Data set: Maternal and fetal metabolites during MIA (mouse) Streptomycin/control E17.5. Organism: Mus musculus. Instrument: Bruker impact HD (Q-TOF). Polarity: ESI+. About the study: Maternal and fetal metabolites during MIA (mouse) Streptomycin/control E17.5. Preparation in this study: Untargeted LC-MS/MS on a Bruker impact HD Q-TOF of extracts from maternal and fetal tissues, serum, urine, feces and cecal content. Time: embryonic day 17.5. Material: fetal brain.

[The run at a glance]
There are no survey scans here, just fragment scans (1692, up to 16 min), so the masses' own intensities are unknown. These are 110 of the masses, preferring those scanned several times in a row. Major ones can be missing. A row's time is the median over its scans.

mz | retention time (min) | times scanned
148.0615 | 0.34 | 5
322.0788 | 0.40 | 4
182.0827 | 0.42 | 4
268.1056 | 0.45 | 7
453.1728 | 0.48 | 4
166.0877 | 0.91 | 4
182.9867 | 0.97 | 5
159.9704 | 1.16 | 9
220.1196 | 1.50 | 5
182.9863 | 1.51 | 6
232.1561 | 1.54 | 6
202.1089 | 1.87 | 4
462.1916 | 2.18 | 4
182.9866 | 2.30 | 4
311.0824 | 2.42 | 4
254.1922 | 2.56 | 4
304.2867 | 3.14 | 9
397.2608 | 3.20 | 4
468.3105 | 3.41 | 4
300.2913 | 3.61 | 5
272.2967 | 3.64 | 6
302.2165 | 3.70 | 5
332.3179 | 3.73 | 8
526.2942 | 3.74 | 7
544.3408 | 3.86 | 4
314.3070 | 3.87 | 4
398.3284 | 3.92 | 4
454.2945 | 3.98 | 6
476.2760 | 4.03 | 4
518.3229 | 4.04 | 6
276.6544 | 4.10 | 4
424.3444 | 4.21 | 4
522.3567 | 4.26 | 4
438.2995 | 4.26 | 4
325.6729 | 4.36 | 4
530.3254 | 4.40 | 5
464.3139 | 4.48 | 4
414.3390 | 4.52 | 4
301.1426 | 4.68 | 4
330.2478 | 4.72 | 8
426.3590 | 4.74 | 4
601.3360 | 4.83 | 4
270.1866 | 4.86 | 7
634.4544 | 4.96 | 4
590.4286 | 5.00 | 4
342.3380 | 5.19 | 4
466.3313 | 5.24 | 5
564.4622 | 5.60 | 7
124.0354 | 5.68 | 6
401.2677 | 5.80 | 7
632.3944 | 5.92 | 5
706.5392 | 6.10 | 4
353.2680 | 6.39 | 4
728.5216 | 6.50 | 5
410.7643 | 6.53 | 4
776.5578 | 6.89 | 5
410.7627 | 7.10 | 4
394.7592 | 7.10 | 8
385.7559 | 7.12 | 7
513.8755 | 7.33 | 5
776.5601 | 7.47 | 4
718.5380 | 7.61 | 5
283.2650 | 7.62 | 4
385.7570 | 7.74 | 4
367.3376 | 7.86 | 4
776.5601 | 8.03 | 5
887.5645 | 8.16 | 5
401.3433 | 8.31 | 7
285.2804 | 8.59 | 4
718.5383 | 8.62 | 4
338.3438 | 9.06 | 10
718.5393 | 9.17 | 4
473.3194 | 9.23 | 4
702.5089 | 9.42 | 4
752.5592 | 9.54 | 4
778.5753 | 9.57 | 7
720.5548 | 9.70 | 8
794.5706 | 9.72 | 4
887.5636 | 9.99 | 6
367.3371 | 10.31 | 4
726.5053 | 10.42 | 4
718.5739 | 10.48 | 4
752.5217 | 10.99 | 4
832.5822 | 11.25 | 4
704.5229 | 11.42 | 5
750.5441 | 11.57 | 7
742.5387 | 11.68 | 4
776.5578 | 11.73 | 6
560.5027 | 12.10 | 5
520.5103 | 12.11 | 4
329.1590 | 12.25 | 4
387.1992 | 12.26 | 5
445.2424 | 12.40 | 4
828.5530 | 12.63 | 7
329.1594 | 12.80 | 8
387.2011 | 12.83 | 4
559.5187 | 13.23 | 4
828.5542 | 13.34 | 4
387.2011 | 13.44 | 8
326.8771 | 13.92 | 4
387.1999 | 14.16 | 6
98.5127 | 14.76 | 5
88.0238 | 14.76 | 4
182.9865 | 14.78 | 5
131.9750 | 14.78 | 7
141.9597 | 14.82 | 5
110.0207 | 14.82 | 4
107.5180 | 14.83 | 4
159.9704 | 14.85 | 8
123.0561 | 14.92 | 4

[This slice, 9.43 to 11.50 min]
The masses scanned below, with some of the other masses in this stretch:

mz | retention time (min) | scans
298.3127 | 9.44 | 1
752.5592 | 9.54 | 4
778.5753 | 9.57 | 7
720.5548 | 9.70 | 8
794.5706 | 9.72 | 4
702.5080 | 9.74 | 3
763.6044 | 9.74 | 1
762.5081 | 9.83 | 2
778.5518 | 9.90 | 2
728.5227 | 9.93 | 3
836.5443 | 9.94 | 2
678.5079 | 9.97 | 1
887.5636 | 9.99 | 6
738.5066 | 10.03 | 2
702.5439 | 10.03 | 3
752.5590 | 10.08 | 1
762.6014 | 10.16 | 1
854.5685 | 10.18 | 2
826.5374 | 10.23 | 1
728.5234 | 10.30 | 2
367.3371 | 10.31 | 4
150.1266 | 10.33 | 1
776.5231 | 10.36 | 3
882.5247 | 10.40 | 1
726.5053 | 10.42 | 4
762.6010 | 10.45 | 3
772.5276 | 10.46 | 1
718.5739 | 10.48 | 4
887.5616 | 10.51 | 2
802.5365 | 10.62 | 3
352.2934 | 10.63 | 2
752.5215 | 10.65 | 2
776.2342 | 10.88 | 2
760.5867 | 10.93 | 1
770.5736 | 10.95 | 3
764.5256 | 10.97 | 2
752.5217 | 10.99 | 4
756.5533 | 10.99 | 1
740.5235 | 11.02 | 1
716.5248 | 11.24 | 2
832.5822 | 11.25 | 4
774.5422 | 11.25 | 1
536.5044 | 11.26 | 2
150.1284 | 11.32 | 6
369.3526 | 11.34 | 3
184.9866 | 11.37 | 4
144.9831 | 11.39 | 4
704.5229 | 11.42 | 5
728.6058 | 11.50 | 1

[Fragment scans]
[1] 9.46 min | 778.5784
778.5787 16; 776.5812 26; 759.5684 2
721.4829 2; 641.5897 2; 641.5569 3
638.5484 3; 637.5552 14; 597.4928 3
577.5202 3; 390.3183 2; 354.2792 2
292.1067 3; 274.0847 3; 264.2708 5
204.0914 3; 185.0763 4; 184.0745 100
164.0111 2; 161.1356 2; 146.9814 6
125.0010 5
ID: Composition C45H81NO7P+; not identified further. Estimated probability 0.96. Likely class: Glycerophospholipids.
Assigned peaks: m/z 125.0010 C2H6O4P+; m/z 264.2708 C18H34N+; m/z 778.5787 precursor

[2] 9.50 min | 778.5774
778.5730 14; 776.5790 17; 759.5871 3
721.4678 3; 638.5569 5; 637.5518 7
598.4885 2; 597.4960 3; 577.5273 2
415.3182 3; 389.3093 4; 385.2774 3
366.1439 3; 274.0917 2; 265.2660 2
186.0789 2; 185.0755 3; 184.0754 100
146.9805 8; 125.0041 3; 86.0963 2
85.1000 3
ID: Composition C45H81NO7P+; not identified further. Estimated probability 0.96. Likely class: Glycerophospholipids.

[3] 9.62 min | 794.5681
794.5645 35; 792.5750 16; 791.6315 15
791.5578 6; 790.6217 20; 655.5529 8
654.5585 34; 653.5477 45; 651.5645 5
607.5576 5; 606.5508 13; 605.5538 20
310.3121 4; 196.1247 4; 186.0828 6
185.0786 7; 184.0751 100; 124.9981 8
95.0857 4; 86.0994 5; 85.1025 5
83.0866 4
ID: Tentative composition C45H81NO8P+. Estimated probability 0.83. Likely class: Glycerophospholipids.
Assigned peaks: m/z 83.0866 C6H11+; m/z 85.1025 C6H13+; m/z 95.0857 C7H11+; m/z 310.3121 C20H40NO+; m/z 605.5538 C39H73O4+; m/z 606.5508 C38H72NO4+; m/z 654.5585 C39H77NO4P+; m/z 794.5645 precursor

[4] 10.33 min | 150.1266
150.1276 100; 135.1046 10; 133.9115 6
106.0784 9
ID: Tentative composition C10H16N+. A better scan would help confirm this. Estimated probability 0.76.

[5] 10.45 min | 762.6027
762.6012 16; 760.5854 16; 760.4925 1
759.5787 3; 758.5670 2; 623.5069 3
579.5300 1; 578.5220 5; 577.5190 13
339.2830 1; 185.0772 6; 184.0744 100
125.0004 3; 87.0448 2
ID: Level 3: PC 34:0 | C42H84NO8P | [M+H]+. Only the total of carbons and double bonds is known.
Assigned peaks: m/z 577.5190 C37H69O4+; m/z 762.6012 precursor

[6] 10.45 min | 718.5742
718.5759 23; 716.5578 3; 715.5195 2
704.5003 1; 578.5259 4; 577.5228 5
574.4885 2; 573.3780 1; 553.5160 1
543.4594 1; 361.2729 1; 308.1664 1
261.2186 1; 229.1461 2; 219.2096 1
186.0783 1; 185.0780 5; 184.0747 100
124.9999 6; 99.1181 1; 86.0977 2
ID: ether phosphatidylcholine; PC O-32:1; C40H80NO7P; [M+H]+.
Assigned peaks: m/z 124.9999 C2H6O4P+; m/z 577.5228 C37H69O4+; m/z 718.5759 precursor

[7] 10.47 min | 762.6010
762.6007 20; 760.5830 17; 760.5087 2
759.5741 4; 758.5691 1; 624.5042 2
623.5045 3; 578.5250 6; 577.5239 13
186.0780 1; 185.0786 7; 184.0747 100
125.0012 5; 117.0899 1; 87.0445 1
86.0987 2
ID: Fragments are those of a phosphatidylcholine. Mass fits PC 34:0, C42H84NO8P, as [M+H]+.
Assigned peaks: m/z 125.0012 C2H6O4P+; m/z 577.5239 C37H69O4+; m/z 762.6007 precursor

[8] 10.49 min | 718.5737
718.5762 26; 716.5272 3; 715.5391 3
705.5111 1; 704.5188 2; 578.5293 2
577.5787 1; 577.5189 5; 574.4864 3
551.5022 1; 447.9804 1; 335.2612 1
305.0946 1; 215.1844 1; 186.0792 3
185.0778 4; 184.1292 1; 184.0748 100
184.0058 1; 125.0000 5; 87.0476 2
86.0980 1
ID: Lipid: PC O-32:1 (C40H80NO7P, [M+H]+).
Assigned peaks: m/z 125.0000 C2H6O4P+; m/z 718.5762 precursor

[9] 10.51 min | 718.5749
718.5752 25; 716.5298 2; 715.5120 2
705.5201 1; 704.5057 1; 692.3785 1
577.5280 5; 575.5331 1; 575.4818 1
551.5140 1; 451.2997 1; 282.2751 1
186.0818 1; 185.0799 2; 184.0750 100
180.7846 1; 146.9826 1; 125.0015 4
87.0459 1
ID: [M+H]+ of PC O-32:1, C40H80NO7P (rule-based lipid annotation).
Assigned peaks: m/z 577.5280 C34H74O4P+; m/z 718.5752 precursor

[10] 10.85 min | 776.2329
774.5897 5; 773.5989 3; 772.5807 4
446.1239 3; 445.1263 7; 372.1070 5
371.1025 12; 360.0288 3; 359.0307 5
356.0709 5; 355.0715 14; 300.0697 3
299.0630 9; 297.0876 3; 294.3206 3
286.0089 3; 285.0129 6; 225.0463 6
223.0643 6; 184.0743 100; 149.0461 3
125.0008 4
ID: Likely siloxane background ion. A better scan would help confirm this. Estimated probability 0.93.

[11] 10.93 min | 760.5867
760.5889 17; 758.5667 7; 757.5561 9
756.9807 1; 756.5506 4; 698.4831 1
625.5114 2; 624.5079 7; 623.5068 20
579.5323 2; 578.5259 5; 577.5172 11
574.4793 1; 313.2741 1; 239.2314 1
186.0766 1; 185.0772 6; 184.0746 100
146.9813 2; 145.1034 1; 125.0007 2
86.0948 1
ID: phosphatidylcholine; PC 34:1; C42H82NO8P; [M+H]+.

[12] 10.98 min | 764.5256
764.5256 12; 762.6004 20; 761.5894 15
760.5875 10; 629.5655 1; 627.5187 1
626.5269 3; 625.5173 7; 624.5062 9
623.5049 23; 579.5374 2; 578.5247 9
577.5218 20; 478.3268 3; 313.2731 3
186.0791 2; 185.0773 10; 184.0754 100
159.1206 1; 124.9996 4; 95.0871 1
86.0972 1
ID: Composition C43H75NO8P+; not identified further. Estimated probability 0.99. Likely class: Glycerophospholipids.
Assigned peaks: m/z 577.5218 C37H69O4+; m/z 623.5049 C41H67O4+; m/z 764.5256 precursor

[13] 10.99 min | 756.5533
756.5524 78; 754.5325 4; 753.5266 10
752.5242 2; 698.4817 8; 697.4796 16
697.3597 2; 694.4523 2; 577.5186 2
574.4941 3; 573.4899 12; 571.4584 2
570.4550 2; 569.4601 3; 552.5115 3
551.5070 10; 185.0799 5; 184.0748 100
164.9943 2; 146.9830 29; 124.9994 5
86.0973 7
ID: C42H79NO8P+; most likely C42H78NO8P as [M+H]+. No structure assigned. Estimated probability 0.85. Likely class: Glycerophospholipids.
Assigned peaks: m/z 86.0973 C5H12N+; m/z 124.9994 C2H6O4P+; m/z 146.9830 C4H4O4P+; m/z 551.5070 C35H67O4+; m/z 573.4899 C37H65O4+; m/z 697.4796 C39H70O8P+ (loss of C3H9N); m/z 698.4817 C38H69NO8P+ (loss of C4H10); m/z 756.5524 precursor

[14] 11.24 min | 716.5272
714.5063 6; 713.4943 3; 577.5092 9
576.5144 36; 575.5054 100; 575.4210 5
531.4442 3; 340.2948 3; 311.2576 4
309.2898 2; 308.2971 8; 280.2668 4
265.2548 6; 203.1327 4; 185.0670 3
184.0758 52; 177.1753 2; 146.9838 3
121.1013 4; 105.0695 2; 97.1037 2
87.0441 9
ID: Composition C39H75NO8P+; not identified further. Estimated probability 1.00. Likely class: Glycerophospholipids.
Assigned peaks: m/z 87.0441 C4H7O2+; m/z 265.2548 C18H33O+; m/z 308.2971 C20H38NO+; m/z 311.2576 C19H35O3+; m/z 575.5054 C37H67O4+; m/z 576.5144 C33H71NO4P+

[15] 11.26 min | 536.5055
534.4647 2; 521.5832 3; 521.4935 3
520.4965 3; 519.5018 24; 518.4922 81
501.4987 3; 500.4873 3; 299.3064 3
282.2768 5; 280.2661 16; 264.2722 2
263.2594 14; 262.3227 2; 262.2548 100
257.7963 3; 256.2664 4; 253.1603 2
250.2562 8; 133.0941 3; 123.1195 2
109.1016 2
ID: C34H66NO3+; most likely C34H65NO3 as [M+H]+. No structure assigned. Estimated probability 0.98. Likely class: Sphingolipids.
Assigned peaks: m/z 250.2562 C17H32N+; m/z 262.2548 C18H32N+; m/z 280.2661 C18H34NO+; m/z 518.4922 C34H64NO2+ (loss of H2O)

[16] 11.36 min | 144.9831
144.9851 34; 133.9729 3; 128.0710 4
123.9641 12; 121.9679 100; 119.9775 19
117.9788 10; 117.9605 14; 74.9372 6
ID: Likely inorganic or metal-containing ion. Estimated probability 0.80.

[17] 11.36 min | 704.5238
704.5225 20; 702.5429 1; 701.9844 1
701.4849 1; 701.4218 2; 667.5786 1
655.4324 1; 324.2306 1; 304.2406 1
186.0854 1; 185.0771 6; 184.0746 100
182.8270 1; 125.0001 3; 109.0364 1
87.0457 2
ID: [M+H]+ of PC 30:1, C38H74NO8P (rule-based lipid annotation). Sum composition; the individual chains are not resolved.

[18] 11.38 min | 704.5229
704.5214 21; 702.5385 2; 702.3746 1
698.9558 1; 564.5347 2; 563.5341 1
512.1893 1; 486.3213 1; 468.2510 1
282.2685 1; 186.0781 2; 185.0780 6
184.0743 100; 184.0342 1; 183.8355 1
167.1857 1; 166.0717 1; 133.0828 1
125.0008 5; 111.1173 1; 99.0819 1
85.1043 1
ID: Fragments are those of a phosphatidylcholine. Mass fits PC 30:1, C38H74NO8P, as [M+H]+.
Assigned peaks: m/z 125.0008 C2H6O4P+; m/z 184.0743 C5H15NO4P+; m/z 704.5214 precursor

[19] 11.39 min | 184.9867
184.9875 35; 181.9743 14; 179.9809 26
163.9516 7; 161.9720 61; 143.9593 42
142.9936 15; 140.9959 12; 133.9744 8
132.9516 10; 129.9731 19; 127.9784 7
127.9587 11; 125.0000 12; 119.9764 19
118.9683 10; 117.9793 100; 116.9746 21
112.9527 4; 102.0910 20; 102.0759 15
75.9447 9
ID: Likely inorganic or metal-containing ion. Estimated probability 0.80.

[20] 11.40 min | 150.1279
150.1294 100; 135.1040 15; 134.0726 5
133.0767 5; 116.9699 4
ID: Composition C10H16N+; not identified further. Estimated probability 0.94.

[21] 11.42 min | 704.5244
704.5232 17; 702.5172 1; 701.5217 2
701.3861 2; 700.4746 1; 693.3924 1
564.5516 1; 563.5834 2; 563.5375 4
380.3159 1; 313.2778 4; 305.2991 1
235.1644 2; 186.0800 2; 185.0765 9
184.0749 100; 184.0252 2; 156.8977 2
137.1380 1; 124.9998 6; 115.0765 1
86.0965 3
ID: Level 3: PC 30:1 | C38H74NO8P | [M+H]+. Sum composition; the individual chains are not resolved.
Assigned peaks: m/z 124.9998 C2H6O4P+; m/z 704.5232 precursor

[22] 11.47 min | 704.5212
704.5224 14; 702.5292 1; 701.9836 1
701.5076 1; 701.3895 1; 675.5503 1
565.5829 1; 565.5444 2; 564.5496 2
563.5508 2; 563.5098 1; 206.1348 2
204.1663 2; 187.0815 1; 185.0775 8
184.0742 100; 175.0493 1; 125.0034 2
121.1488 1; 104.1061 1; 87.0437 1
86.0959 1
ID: Level 3: PC 30:1 | C38H74NO8P | [M+H]+.
Assigned peaks: m/z 184.0742 C5H15NO4P+; m/z 704.5224 precursor

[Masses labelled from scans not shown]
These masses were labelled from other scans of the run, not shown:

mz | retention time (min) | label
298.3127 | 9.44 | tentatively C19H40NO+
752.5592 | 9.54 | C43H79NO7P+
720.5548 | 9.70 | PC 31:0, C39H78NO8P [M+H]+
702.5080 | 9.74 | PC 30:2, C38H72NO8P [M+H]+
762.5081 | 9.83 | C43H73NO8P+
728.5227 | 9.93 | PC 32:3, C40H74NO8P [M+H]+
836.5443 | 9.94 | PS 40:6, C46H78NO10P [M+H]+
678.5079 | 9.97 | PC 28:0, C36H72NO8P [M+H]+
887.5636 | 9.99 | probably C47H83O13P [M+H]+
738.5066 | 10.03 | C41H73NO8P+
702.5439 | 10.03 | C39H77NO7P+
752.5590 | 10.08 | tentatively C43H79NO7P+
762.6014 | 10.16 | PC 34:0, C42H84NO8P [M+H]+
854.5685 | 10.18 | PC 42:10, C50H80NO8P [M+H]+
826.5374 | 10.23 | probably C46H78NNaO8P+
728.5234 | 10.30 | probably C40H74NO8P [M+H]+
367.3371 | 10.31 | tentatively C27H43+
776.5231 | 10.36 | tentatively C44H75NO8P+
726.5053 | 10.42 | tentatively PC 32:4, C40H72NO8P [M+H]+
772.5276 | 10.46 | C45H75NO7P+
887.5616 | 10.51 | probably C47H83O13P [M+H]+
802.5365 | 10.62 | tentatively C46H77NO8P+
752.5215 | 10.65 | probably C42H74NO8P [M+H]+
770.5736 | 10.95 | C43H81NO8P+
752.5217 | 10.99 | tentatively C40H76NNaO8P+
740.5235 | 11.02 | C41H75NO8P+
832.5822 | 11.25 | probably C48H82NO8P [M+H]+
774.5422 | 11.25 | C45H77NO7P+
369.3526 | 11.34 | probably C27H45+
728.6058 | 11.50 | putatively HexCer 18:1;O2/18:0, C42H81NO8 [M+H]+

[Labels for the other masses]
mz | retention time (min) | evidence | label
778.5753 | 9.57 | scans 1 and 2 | C45H81NO7P+
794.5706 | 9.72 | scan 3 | tentatively C45H81NO8P+
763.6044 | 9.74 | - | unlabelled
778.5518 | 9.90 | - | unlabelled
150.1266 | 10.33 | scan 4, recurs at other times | tentatively C10H16N+ (perhaps background, or a peak's tail)
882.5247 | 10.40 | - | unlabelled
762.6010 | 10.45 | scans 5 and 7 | PC 34:0, C42H84NO8P [M+H]+
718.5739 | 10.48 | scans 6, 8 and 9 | PC O-32:1, C40H80NO7P [M+H]+
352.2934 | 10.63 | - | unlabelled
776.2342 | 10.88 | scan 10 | probably a siloxane background ion
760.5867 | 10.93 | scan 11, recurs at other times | PC 34:1, C42H82NO8P [M+H]+ (perhaps background, or a peak's tail)
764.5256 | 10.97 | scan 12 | C43H75NO8P+
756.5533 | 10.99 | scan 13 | probably C42H78NO8P [M+H]+
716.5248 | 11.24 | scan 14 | C39H75NO8P+
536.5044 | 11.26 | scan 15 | probably C34H65NO3 [M+H]+
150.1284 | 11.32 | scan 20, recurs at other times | C10H16N+ (perhaps background, or a peak's tail)
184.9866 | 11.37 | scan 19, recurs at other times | probably an inorganic or metal-containing ion (perhaps background, or a peak's tail)
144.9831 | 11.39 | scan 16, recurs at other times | probably an inorganic or metal-containing ion (perhaps background, or a peak's tail)
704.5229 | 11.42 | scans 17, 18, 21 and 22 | PC 30:1, C38H74NO8P [M+H]+